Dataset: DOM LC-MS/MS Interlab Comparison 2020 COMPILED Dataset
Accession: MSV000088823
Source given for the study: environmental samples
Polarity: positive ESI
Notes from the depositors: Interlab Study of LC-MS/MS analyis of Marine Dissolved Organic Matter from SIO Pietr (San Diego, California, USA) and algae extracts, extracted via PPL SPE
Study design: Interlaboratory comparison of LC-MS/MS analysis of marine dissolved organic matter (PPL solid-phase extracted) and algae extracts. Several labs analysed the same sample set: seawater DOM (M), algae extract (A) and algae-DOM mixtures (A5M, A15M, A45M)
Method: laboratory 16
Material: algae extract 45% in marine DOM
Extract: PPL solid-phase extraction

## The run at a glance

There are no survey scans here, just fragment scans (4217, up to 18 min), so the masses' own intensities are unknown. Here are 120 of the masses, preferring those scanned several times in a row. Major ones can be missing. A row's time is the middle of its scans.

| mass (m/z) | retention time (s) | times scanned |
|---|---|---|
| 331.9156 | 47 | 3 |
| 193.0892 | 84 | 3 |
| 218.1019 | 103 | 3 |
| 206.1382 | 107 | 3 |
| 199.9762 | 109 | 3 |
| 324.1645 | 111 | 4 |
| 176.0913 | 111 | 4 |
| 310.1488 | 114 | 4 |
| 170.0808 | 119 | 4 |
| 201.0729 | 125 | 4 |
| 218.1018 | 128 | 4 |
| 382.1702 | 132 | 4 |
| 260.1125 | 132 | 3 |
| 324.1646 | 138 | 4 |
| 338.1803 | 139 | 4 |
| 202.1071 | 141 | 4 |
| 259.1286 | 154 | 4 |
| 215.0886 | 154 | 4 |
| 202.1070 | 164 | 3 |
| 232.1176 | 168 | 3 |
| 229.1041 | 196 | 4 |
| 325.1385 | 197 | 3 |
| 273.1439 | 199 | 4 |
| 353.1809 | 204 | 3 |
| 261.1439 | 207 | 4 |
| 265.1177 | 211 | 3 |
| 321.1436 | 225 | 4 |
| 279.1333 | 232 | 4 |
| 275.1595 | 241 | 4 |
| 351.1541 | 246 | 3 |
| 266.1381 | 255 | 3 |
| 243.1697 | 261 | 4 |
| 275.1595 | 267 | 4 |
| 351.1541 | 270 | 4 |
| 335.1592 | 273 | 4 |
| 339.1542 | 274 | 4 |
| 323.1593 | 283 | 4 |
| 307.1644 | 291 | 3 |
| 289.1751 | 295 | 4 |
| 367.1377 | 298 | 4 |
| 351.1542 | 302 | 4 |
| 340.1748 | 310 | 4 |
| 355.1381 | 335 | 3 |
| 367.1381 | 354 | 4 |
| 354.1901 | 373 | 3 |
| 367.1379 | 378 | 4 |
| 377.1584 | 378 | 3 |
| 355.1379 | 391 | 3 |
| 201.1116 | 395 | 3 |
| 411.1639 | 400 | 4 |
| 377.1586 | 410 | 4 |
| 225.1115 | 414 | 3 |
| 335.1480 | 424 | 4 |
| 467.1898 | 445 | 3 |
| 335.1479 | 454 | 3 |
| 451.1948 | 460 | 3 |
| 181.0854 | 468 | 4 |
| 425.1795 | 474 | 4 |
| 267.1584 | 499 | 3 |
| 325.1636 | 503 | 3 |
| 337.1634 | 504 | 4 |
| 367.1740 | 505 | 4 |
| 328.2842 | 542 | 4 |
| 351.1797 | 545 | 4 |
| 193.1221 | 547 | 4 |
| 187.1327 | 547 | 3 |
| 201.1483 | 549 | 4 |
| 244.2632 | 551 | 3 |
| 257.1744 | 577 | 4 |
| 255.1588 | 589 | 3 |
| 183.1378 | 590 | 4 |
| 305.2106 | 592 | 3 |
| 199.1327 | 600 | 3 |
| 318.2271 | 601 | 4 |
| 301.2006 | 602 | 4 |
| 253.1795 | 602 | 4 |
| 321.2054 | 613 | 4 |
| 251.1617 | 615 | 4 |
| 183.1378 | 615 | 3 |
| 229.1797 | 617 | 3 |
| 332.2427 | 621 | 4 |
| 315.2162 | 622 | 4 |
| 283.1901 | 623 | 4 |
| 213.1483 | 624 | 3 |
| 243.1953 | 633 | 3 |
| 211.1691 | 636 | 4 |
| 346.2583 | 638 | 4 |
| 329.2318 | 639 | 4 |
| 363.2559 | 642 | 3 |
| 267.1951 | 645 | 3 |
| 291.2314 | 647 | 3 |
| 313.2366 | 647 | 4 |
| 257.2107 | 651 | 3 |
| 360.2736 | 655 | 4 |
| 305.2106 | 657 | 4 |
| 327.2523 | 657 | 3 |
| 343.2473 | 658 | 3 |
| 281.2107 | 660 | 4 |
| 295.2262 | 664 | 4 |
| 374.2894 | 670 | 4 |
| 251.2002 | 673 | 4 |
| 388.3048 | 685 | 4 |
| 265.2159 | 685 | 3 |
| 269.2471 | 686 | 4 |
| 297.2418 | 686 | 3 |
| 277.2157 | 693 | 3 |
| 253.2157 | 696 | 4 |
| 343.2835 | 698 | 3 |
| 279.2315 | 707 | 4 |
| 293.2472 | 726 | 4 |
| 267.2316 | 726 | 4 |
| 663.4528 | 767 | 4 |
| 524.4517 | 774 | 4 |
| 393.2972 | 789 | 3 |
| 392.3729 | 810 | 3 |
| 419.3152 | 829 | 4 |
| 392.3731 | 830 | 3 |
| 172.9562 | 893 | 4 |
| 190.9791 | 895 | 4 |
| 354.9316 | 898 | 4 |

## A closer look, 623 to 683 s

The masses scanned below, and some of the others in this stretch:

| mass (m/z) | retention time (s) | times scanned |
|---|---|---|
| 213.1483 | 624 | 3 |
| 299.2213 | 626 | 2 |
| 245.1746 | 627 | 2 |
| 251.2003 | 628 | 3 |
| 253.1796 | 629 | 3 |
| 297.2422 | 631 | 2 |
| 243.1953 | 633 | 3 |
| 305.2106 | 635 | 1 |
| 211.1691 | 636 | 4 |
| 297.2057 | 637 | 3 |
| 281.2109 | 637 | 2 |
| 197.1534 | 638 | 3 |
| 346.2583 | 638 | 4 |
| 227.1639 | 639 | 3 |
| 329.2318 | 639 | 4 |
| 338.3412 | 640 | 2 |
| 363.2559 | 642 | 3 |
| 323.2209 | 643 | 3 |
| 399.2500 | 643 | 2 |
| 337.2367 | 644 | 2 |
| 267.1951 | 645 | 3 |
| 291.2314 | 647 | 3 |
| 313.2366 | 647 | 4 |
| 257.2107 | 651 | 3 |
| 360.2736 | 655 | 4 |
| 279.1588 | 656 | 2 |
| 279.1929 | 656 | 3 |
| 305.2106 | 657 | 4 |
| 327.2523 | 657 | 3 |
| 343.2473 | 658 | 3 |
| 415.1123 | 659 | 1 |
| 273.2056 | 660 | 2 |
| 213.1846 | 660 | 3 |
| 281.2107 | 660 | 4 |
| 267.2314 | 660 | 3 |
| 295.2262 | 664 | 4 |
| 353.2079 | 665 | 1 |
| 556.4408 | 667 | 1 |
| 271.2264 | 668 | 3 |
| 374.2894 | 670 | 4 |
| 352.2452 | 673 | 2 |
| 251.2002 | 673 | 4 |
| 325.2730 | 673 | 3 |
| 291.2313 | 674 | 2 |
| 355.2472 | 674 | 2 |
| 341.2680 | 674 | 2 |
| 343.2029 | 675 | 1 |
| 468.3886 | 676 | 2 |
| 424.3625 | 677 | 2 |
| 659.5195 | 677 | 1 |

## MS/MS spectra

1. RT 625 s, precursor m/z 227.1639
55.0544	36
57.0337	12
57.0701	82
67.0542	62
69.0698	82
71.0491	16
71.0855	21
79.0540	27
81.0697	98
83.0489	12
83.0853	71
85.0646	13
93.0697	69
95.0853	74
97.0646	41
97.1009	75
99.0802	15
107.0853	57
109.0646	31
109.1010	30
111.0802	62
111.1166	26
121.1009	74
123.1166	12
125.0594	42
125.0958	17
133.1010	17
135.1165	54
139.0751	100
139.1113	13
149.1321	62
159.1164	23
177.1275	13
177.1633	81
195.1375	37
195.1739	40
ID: Ion formula C13H23O3+; adduct and structure open. May be an in-source fragment. Confidence 1.00.
Peaks:
  195.1375 C12H19O2+ (CH4O lost)
  177.1275 C12H17O+
  159.1164 C12H15+
  149.1321 C11H17+ (C2H6O3 lost)
  139.1113 C9H15O+ (C4H8O2 lost)
  139.0751 C8H11O2+ (C5H12O lost)
  135.1165 C10H15+ (C3H8O3 lost)
  133.1010 C10H13+
  125.0958 C8H13O+
  125.0594 C7H9O2+
  123.1166 C9H15+
  121.1009 C9H13+
  111.1166 C8H15+
  111.0802 C7H11O+
  109.1010 C8H13+
  109.0646 C7H9O+
  107.0853 C8H11+
  99.0802 C6H11O+
  97.1009 C7H13+
  97.0646 C6H9O+
  95.0853 C7H11+
  93.0697 C7H9+
  85.0646 C5H9O+
  83.0853 C6H11+
  83.0489 C5H7O+
  81.0697 C6H9+
  79.0540 C6H7+
  71.0855 C5H11+
  71.0491 C4H7O+
  69.0698 C5H9+
  67.0542 C5H7+
  57.0701 C4H9+
  57.0337 C3H5O+
  55.0544 C4H7+

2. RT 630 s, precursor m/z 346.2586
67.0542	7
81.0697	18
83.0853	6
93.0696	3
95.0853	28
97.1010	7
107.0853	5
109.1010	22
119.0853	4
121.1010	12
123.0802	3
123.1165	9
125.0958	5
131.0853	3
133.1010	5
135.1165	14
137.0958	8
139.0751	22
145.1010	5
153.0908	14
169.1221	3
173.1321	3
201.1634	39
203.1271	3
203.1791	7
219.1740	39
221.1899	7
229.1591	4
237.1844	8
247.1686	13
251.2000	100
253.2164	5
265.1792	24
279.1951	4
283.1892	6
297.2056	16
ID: Ion formula C18H36NO5+; adduct and structure open. Confidence 1.00.
Peaks:
  297.2056 C17H29O4+
  283.1892 C16H27O4+
  279.1951 C17H27O3+
  265.1792 C16H25O3+
  253.2164 C16H29O2+ (C2H7NO3 lost)
  251.2000 C16H27O2+
  247.1686 C16H23O2+
  237.1844 C15H25O2+
  221.1899 C15H25O+
  219.1740 C15H23O+
  203.1791 C15H23+
  201.1634 C15H21+
  153.0908 C9H13O2+
  145.1010 C11H13+
  139.0751 C8H11O2+
  137.0958 C9H13O+
  135.1165 C10H15+
  133.1010 C10H13+
  125.0958 C8H13O+
  123.1165 C9H15+
  121.1010 C9H13+
  119.0853 C9H11+
  109.1010 C8H13+
  107.0853 C8H11+
  97.1010 C7H13+
  95.0853 C7H11+
  83.0853 C6H11+
  81.0697 C6H9+
  67.0542 C5H7+

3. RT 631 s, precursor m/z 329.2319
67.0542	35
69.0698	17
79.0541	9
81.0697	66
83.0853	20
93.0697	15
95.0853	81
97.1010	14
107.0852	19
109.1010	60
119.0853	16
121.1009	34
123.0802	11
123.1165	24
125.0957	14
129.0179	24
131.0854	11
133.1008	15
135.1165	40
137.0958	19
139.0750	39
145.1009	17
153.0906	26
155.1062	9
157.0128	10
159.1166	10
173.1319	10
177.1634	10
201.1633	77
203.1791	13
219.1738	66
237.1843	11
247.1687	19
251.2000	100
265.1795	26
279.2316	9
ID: Ion C18H33O5+, likely [M+H]+ of C18H32O5; structure open. Confidence 0.90.
Peaks:
  265.1795 C16H25O3+
  251.2000 C16H27O2+ (C2H6O3 lost)
  247.1687 C16H23O2+
  237.1843 C15H25O2+ (C3H8O3 lost)
  219.1738 C15H23O+
  203.1791 C15H23+
  201.1633 C15H21+
  177.1634 C13H21+
  173.1319 C13H17+
  159.1166 C12H15+
  155.1062 C9H15O2+
  153.0906 C9H13O2+
  145.1009 C11H13+
  139.0750 C8H11O2+
  137.0958 C9H13O+
  135.1165 C10H15+
  133.1008 C10H13+
  131.0854 C10H11+
  129.0179 C5H5O4+
  125.0957 C8H13O+
  123.1165 C9H15+
  123.0802 C8H11O+
  121.1009 C9H13+
  119.0853 C9H11+
  109.1010 C8H13+
  107.0852 C8H11+
  97.1010 C7H13+
  95.0853 C7H11+
  93.0697 C7H9+
  83.0853 C6H11+
  81.0697 C6H9+
  79.0541 C6H7+
  69.0698 C5H9+
  67.0542 C5H7+

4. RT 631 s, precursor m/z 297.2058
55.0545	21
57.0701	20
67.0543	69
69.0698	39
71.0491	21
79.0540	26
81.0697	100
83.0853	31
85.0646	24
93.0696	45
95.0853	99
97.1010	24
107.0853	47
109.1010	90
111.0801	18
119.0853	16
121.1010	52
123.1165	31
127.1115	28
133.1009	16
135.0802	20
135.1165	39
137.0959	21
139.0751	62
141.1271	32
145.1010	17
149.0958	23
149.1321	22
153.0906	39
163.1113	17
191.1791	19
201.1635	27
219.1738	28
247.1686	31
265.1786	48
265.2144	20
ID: Ion formula C17H29O4+; adduct and structure open. Confidence 1.00.
Peaks:
  265.1786 C16H25O3+ (CH4O lost)
  247.1686 C16H23O2+
  219.1738 C15H23O+ (C2H6O3 lost)
  201.1635 C15H21+
  191.1791 C14H23+
  163.1113 C11H15O+
  153.0906 C9H13O2+
  149.1321 C11H17+
  149.0958 C10H13O+
  145.1010 C11H13+
  141.1271 C9H17O+
  139.0751 C8H11O2+
  137.0959 C9H13O+
  135.1165 C10H15+
  135.0802 C9H11O+
  133.1009 C10H13+
  127.1115 C8H15O+
  123.1165 C9H15+
  121.1010 C9H13+
  119.0853 C9H11+
  111.0801 C7H11O+
  109.1010 C8H13+
  107.0853 C8H11+
  97.1010 C7H13+
  95.0853 C7H11+
  93.0696 C7H9+
  85.0646 C5H9O+
  83.0853 C6H11+
  81.0697 C6H9+
  79.0540 C6H7+
  71.0491 C4H7O+
  69.0698 C5H9+
  67.0543 C5H7+
  57.0701 C4H9+
  55.0545 C4H7+

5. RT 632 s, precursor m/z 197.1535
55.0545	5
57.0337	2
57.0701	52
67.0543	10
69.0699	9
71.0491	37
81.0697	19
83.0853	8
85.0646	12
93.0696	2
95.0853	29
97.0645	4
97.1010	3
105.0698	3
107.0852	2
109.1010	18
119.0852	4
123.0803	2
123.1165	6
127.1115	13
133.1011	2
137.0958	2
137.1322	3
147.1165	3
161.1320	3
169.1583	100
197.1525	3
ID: Ion formula C12H21O2+; adduct and structure open. Confidence 1.00.
Peaks:
  197.1525 precursor
  169.1583 C11H21O+ (CO lost)
  127.1115 C8H15O+ (C4H6O lost)
  123.1165 C9H15+ (C3H6O2 lost)
  119.0852 C9H11+
  109.1010 C8H13+ (C4H8O2 lost)
  95.0853 C7H11+
  85.0646 C5H9O+
  83.0853 C6H11+
  81.0697 C6H9+
  71.0491 C4H7O+
  69.0699 C5H9+
  67.0543 C5H7+
  57.0701 C4H9+
  55.0545 C4H7+

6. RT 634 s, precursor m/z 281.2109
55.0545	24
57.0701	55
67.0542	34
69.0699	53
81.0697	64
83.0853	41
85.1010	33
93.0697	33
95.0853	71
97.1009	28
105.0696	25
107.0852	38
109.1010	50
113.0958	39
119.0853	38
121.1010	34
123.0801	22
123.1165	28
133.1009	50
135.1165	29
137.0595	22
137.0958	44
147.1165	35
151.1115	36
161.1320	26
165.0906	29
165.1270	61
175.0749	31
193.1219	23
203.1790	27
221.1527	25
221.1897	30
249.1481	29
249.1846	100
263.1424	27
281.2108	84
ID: Ion formula C17H29O3+; adduct and structure open. Confidence 1.00.
Peaks:
  281.2108 precursor
  249.1846 C16H25O2+ (CH4O lost)
  221.1897 C15H25O+ (C2H4O2 lost)
  221.1527 C14H21O2+ (C3H8O lost)
  203.1790 C15H23+ (C2H6O3 lost)
  193.1219 C12H17O2+ (C5H12O lost)
  165.1270 C11H17O+
  165.0906 C10H13O2+
  161.1320 C12H17+
  151.1115 C10H15O+
  147.1165 C11H15+
  137.0958 C9H13O+
  137.0595 C8H9O2+
  135.1165 C10H15+
  133.1009 C10H13+
  123.1165 C9H15+
  123.0801 C8H11O+
  121.1010 C9H13+
  119.0853 C9H11+
  113.0958 C7H13O+
  109.1010 C8H13+
  107.0852 C8H11+
  105.0696 C8H9+
  97.1009 C7H13+
  95.0853 C7H11+
  93.0697 C7H9+
  85.1010 C6H13+
  83.0853 C6H11+
  81.0697 C6H9+
  69.0699 C5H9+
  67.0542 C5H7+
  57.0701 C4H9+
  55.0545 C4H7+

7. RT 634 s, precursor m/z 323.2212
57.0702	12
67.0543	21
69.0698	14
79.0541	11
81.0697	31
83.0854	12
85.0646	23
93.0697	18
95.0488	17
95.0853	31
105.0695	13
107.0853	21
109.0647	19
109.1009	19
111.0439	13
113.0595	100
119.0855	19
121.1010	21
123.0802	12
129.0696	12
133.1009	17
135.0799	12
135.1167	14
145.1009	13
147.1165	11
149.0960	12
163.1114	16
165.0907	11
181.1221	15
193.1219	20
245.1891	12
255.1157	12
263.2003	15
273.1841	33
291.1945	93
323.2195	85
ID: Ion formula C19H31O4+; adduct and structure open. Confidence 1.00.
Peaks:
  323.2195 precursor
  291.1945 C18H27O3+ (CH4O lost)
  273.1841 C18H25O2+
  263.2003 C17H27O2+ (C2H4O2 lost)
  245.1891 C17H25O+ (C2H6O3 lost)
  193.1219 C12H17O2+
  181.1221 C11H17O2+
  165.0907 C10H13O2+
  163.1114 C11H15O+
  149.0960 C10H13O+
  147.1165 C11H15+
  145.1009 C11H13+
  135.1167 C10H15+
  135.0799 C9H11O+
  133.1009 C10H13+
  129.0696 C10H9+
  123.0802 C8H11O+
  121.1010 C9H13+
  119.0855 C9H11+
  113.0595 C6H9O2+
  111.0439 C6H7O2+
  109.1009 C8H13+
  109.0647 C7H9O+
  107.0853 C8H11+
  105.0695 C8H9+
  95.0853 C7H11+
  95.0488 C6H7O+
  93.0697 C7H9+
  85.0646 C5H9O+
  83.0854 C6H11+
  81.0697 C6H9+
  79.0541 C6H7+
  69.0698 C5H9+
  67.0543 C5H7+
  57.0702 C4H9+

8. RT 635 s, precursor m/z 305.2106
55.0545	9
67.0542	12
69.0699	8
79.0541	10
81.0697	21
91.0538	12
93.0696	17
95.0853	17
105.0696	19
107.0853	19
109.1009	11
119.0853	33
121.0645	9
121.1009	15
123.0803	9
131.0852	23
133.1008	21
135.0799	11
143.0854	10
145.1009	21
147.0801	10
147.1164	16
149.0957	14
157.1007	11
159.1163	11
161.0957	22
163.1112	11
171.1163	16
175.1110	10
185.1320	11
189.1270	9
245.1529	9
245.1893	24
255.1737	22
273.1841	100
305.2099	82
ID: Ion formula C19H29O3+; adduct and structure open. Confidence 1.00.
Peaks:
  305.2099 precursor
  273.1841 C18H25O2+ (CH4O lost)
  255.1737 C18H23O+
  245.1893 C17H25O+ (C2H4O2 lost)
  245.1529 C16H21O2+ (C3H8O lost)
  189.1270 C13H17O+
  185.1320 C14H17+
  175.1110 C12H15O+
  171.1163 C13H15+
  163.1112 C11H15O+
  161.0957 C11H13O+
  159.1163 C12H15+
  157.1007 C12H13+
  149.0957 C10H13O+
  147.1164 C11H15+
  147.0801 C10H11O+
  145.1009 C11H13+
  143.0854 C11H11+
  135.0799 C9H11O+
  133.1008 C10H13+
  131.0852 C10H11+
  123.0803 C8H11O+
  121.1009 C9H13+
  121.0645 C8H9O+
  119.0853 C9H11+
  109.1009 C8H13+
  107.0853 C8H11+
  105.0696 C8H9+
  95.0853 C7H11+
  93.0696 C7H9+
  91.0538 C7H7+
  81.0697 C6H9+
  79.0541 C6H7+
  69.0699 C5H9+
  67.0542 C5H7+
  55.0545 C4H7+

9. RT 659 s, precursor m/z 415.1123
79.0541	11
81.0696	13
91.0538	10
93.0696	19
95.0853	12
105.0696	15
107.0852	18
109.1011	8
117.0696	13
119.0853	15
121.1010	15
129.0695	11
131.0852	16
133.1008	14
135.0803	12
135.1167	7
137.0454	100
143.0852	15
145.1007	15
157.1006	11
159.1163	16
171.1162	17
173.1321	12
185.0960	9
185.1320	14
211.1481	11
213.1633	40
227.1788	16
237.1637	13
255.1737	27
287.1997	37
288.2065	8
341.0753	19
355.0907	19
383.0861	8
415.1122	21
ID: Losses from the precursor: C2H4O2 to 355.0907. Small ions: 173.1321 C13H17+, 171.1162 C13H15+, 159.1163 C12H15+, 157.1006 C12H13+, 145.1007 C11H13+, 143.0852 C11H11+, 137.0454 C5H5N4O+, 135.1167 C10H15+, 135.0803 C9H11O+, 133.1008 C10H13+, 131.0852 C10H11+, 129.0695 C10H9+, 121.1010 C9H13+, 119.0853 C9H11+, 117.0696 C9H9+, 109.1011 C8H13+, 107.0852 C8H11+, 105.0696 C8H9+, 95.0853 C7H11+, 93.0696 C7H9+, 91.0538 C7H7+, 81.0696 C6H9+, 79.0541 C6H7+.

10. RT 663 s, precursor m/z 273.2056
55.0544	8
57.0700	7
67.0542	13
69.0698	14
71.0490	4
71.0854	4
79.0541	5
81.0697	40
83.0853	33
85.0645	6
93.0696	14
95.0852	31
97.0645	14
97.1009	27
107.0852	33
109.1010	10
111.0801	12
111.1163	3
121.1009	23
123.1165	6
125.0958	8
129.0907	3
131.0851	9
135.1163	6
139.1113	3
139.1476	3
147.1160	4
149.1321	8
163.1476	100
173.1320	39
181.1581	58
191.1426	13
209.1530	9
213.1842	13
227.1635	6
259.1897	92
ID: Ion C15H29O4+, likely [M+H]+ of C15H28O4; structure open. Confidence 0.99. Likely class: Fatty Acyls.
Candidates for C15H28O4 [M+H]+, with the chance of each:
  Dimethyl brassylate, COC(=O)CCCCCCCCCCCC(=O)OC: 15%
  something else: 85%
Peaks:
  259.1897 C14H27O4+ (CH2 lost)
  227.1635 C13H23O3+ (C2H6O lost)
  213.1842 C13H25O2+ (C2H4O2 lost)
  209.1530 C13H21O2+
  191.1426 C13H19O+
  181.1581 C12H21O+ (C3H8O3 lost)
  173.1320 C13H17+
  163.1476 C12H19+
  149.1321 C11H17+
  135.1163 C10H15+
  131.0851 C10H11+
  125.0958 C8H13O+
  123.1165 C9H15+
  121.1009 C9H13+
  111.0801 C7H11O+
  109.1010 C8H13+
  107.0852 C8H11+
  97.1009 C7H13+
  97.0645 C6H9O+
  95.0852 C7H11+
  93.0696 C7H9+
  85.0645 C5H9O+
  83.0853 C6H11+
  81.0697 C6H9+
  79.0541 C6H7+
  71.0490 C4H7O+
  69.0698 C5H9+
  67.0542 C5H7+
  57.0700 C4H9+
  55.0544 C4H7+

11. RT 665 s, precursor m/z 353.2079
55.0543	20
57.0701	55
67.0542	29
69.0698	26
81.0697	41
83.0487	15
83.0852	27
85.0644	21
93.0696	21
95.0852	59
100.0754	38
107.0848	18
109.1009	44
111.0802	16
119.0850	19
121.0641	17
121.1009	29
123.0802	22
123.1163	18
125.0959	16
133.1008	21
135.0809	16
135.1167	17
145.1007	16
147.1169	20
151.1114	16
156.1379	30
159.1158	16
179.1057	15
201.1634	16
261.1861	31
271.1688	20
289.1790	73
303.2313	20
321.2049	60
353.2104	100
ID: Ion C21H30NaO3+, likely [M+Na]+ of C21H30O3; structure open. Confidence 0.85.
Peaks:
  353.2104 precursor
  289.1790 C18H25O3+ (C3H5Na lost)
  271.1688 C18H23O2+ (C3H7NaO lost)
  201.1634 C15H21+
  179.1057 C11H15O2+
  159.1158 C12H15+
  151.1114 C10H15O+
  147.1169 C11H15+
  145.1007 C11H13+
  135.1167 C10H15+
  135.0809 C9H11O+
  133.1008 C10H13+
  125.0959 C8H13O+
  123.1163 C9H15+
  123.0802 C8H11O+
  121.1009 C9H13+
  121.0641 C8H9O+
  119.0850 C9H11+
  111.0802 C7H11O+
  109.1009 C8H13+
  107.0848 C8H11+
  95.0852 C7H11+
  93.0696 C7H9+
  85.0644 C5H9O+
  83.0852 C6H11+
  83.0487 C5H7O+
  81.0697 C6H9+
  69.0698 C5H9+
  67.0542 C5H7+
  57.0701 C4H9+
  55.0543 C4H7+

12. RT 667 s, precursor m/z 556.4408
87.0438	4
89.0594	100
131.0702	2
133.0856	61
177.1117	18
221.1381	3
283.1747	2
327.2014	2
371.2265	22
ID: [M+NH4]+ of C28H58O9; probably Octaethylene glycol monododecyl ether, CCCCCCCCCCCCOCCOCCOCCOCCOCCOCCOCCOCCO or a near isomer. Confidence 0.75. Likely class: Organooxygen compounds.
Peaks:
  371.2265 C16H35O9+
  177.1117 C8H17O4+
  133.0856 C6H13O3+
  89.0594 C4H9O2+

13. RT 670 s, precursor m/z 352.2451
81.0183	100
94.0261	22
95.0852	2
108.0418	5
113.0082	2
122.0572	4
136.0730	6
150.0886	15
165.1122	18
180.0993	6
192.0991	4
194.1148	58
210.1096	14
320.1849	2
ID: Ion C18H35NNaO4+, likely [M+Na]+ of C18H35NO4; structure open. Confidence 0.78.
Candidates for C18H35NO4 [M+Na]+, with the chance of each:
  CCCCCCCCC1OOC(CCCCCCCC(N)=O)O1 (in silico): 19%
  something else: 81%
Peaks:
  210.1096 C9H17NNaO3+
  194.1148 C9H17NNaO2+
  180.0993 C8H15NNaO2+
  165.1122 C7H17O4+
  150.0886 C7H13NNaO+
  136.0730 C6H11NNaO+
  122.0572 C5H9NNaO+
  108.0418 C4H7NNaO+
  94.0261 C3H5NNaO+

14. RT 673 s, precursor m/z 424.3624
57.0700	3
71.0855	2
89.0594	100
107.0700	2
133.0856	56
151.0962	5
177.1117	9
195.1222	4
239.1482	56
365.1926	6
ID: [M+NH4]+ of C22H46O6; probably Laureth-5, CCCCCCCCCCCCOCCOCCOCCOCCOCCO or a near isomer. Confidence 0.77. Likely class: Organooxygen compounds.
Candidates for C22H46O6 [M+NH4]+, with the chance of each:
  Laureth-5, CCCCCCCCCCCCOCCOCCOCCOCCOCCO: 49%
  CCCCCCCCCCC(C)OCCOCCOCCOCCOCCO: 17%
  CCCCCCCCCC(CC)OCCOCCOCCOCCOCCO: 9%
  CCCCCCCC(CCCC)OCCOCCOCCOCCOCCO: 4%
  something else: 21%
Peaks:
  239.1482 C10H23O6+
  195.1222 C8H19O5+
  151.0962 C6H15O4+

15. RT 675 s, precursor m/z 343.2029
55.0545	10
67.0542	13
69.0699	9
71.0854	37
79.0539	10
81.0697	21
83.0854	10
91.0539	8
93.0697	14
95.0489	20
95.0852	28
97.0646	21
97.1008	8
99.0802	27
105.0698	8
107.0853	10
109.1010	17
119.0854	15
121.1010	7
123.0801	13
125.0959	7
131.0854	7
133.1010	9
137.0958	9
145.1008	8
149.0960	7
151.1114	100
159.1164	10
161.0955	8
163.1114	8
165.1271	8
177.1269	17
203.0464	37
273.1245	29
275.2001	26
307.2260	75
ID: Losses from the precursor: HCl to 307.2260. Small ions: 165.1271 C11H17O+, 163.1114 C11H15O+, 159.1164 C12H15+, 151.1114 C10H15O+, 149.0960 C10H13O+, 145.1008 C11H13+, 137.0958 C9H13O+, 133.1010 C10H13+, 131.0854 C10H11+, 125.0959 C8H13O+, 123.0801 C8H11O+, 121.1010 C9H13+, 119.0854 C9H11+, 109.1010 C8H13+, 107.0853 C8H11+, 105.0698 C8H9+, 99.0802 C6H11O+, 97.1008 C7H13+, 97.0646 C6H9O+, 95.0852 C7H11+, 95.0489 C6H7O+, 93.0697 C7H9+, 91.0539 C7H7+, 83.0854 C6H11+, 81.0697 C6H9+, 79.0539 C6H7+, 71.0854 C5H11+, 69.0699 C5H9+, 67.0542 C5H7+, 55.0545 C4H7+.

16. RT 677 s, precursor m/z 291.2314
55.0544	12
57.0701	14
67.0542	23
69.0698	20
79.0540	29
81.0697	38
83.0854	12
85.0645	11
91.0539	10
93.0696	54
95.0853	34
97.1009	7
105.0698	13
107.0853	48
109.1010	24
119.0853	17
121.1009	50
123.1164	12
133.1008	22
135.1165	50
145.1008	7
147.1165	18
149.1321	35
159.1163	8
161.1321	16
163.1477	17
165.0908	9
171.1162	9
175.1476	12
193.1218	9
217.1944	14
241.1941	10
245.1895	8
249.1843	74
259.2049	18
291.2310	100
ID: Ion formula C19H31O2+; adduct and structure open. Confidence 1.00.
Peaks:
  291.2310 precursor
  259.2049 C18H27O+ (CH4O lost)
  249.1843 C16H25O2+ (C3H6 lost)
  245.1895 C17H25O+ (C2H6O lost)
  241.1941 C18H25+
  217.1944 C16H25+ (C3H6O2 lost)
  193.1218 C12H17O2+ (C7H14 lost)
  175.1476 C13H19+
  165.0908 C10H13O2+
  163.1477 C12H19+
  161.1321 C12H17+
  159.1163 C12H15+
  149.1321 C11H17+
  147.1165 C11H15+
  145.1008 C11H13+
  135.1165 C10H15+
  133.1008 C10H13+
  123.1164 C9H15+
  121.1009 C9H13+
  119.0853 C9H11+
  109.1010 C8H13+
  107.0853 C8H11+
  105.0698 C8H9+
  97.1009 C7H13+
  95.0853 C7H11+
  93.0696 C7H9+
  91.0539 C7H7+
  85.0645 C5H9O+
  83.0854 C6H11+
  81.0697 C6H9+
  79.0540 C6H7+
  69.0698 C5H9+
  67.0542 C5H7+
  57.0701 C4H9+
  55.0544 C4H7+

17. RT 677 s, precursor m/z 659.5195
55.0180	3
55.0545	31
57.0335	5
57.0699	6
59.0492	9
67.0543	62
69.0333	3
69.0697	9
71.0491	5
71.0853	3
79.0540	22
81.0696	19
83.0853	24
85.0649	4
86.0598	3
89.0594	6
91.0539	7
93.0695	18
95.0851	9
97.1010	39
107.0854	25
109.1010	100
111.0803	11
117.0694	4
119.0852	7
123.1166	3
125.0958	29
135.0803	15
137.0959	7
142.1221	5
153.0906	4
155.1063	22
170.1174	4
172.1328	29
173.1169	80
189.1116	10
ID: Ion formula probably C36H71N2O8+. Another ion of the same compound would help confirm this. Confidence 0.72.
Peaks:
  189.1116 C9H17O4+
  173.1169 C9H17O3+
  172.1328 C9H18NO2+
  155.1063 C9H15O2+
  153.0906 C9H13O2+
  142.1221 C8H16NO+
  137.0959 C9H13O+
  135.0803 C9H11O+
  125.0958 C8H13O+
  119.0852 C9H11+
  117.0694 C9H9+
  111.0803 C7H11O+
  109.1010 C8H13+
  107.0854 C8H11+
  97.1010 C7H13+
  95.0851 C7H11+
  93.0695 C7H9+
  91.0539 C7H7+
  85.0649 C5H9O+
  83.0853 C6H11+
  81.0696 C6H9+
  79.0540 C6H7+
  71.0491 C4H7O+
  69.0697 C5H9+
  67.0543 C5H7+
  59.0492 C3H7O+
  57.0699 C4H9+
  57.0335 C3H5O+
  55.0545 C4H7+

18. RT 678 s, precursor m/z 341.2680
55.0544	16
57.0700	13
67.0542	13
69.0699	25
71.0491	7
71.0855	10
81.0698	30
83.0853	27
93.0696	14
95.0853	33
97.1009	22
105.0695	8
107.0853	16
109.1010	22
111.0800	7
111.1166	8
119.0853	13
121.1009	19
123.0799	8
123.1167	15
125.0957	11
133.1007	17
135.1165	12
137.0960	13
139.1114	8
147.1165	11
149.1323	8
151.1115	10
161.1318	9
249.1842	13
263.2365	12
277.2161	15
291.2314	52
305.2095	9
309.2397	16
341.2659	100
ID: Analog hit: FA 18:1;O methyl ester | [M+H-H2O]+ | delta +46.0055 | +CH2O2. That gives C20H37O4+. Treat the relationship as a lead only.
Peaks:
  341.2659 precursor
  291.2314 C19H31O2+
  263.2365 C18H31O+ (C2H6O3 lost)
  161.1318 C12H17+
  151.1115 C10H15O+
  149.1323 C11H17+
  147.1165 C11H15+
  139.1114 C9H15O+
  137.0960 C9H13O+
  135.1165 C10H15+
  133.1007 C10H13+
  125.0957 C8H13O+
  123.1167 C9H15+
  121.1009 C9H13+
  119.0853 C9H11+
  111.1166 C8H15+
  111.0800 C7H11O+
  109.1010 C8H13+
  107.0853 C8H11+
  105.0695 C8H9+
  97.1009 C7H13+
  95.0853 C7H11+
  93.0696 C7H9+
  83.0853 C6H11+
  81.0698 C6H9+
  71.0855 C5H11+
  69.0699 C5H9+
  67.0542 C5H7+
  57.0700 C4H9+
  55.0544 C4H7+

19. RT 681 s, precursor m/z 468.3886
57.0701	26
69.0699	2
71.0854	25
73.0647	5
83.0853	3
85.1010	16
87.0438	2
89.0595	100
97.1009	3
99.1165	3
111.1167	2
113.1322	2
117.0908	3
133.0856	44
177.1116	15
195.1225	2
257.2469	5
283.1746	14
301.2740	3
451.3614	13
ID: [M+NH4]+ of C24H50O7; a weak lead is Hexaethylene glycol monododecyl ether, CCCCCCCCCCCCOCCOCCOCCOCCOCCOCCO or something close to it. Confidence 0.57. Likely class: Organooxygen compounds.
Peaks:
  451.3614 C24H51O7+ (NH3 lost)
  283.1746 C12H27O7+
  257.2469 C16H33O2+
  85.1010 C6H13+
  73.0647 C4H9O+
  71.0854 C5H11+
  57.0701 C4H9+

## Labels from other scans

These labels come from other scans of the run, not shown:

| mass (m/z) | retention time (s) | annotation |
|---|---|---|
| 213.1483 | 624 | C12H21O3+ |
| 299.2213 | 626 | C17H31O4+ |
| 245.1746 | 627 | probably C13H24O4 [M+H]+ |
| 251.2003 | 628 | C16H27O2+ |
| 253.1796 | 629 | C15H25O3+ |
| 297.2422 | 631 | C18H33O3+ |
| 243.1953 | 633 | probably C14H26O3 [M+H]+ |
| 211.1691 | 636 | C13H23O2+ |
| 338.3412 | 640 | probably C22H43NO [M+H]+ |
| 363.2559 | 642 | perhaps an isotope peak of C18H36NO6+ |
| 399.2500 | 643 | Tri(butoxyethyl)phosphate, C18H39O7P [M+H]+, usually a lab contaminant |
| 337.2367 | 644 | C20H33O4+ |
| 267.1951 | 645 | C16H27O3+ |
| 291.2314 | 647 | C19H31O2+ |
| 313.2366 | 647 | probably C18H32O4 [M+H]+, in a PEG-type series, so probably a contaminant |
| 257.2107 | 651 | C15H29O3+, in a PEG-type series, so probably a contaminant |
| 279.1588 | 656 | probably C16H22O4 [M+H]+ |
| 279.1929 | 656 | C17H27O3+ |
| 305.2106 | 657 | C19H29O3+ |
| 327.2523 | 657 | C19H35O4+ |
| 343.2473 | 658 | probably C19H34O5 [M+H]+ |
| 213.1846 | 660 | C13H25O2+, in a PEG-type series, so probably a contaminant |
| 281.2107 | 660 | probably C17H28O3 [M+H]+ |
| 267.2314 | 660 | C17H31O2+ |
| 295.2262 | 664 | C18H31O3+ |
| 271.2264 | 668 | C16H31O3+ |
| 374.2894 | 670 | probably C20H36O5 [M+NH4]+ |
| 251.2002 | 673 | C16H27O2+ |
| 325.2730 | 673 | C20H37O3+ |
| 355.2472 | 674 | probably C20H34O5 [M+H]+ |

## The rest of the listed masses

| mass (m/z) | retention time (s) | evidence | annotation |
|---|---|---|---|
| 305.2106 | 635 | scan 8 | C19H29O3+ |
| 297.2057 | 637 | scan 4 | C17H29O4+ |
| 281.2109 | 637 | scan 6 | C17H29O3+ |
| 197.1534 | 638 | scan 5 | C12H21O2+ |
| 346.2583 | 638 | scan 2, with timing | probably [M+NH4]+ of the molecule that gives 329.2318 (C18H32O5) |
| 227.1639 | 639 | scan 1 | C13H23O3+ |
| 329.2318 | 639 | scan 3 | probably C18H32O5 [M+H]+ |
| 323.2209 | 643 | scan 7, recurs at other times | C19H31O4+ (perhaps background, or a peak's tail) |
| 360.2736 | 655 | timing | probably [M+NH4]+ of the molecule that gives 343.2473 (C19H34O5) |
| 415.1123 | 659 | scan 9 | unlabelled |
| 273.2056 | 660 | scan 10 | probably C15H28O4 [M+H]+ |
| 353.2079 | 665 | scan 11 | probably C21H30O3 [M+Na]+ |
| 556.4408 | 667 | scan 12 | likely Octaethylene glycol monododecyl ether or an isomer, C28H58O9 [M+NH4]+, usually a lab contaminant |
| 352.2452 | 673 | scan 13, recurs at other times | probably C18H35NO4 [M+Na]+ (perhaps background, or a peak's tail) |
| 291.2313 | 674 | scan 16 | C19H31O2+ |
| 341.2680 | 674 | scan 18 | C20H37O4+ |
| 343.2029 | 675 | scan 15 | unlabelled |
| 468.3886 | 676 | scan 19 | tentatively Hexaethylene glycol monododecyl ether or an isomer, C24H50O7 [M+NH4]+, usually a lab contaminant |
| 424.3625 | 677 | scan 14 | likely Laureth-5 or an isomer, C22H46O6 [M+NH4]+, usually a lab contaminant |
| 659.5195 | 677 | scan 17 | tentatively C36H71N2O8+ |

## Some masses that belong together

- At 639 s, 2 masses probably come from one molecule, C18H32O5: 329.2318 [M+H]+ and 346.2583 [M+NH4]+.
- At 658 s, 2 masses probably come from one molecule, C19H34O5: 343.2473 [M+H]+ and 360.2736 [M+NH4]+.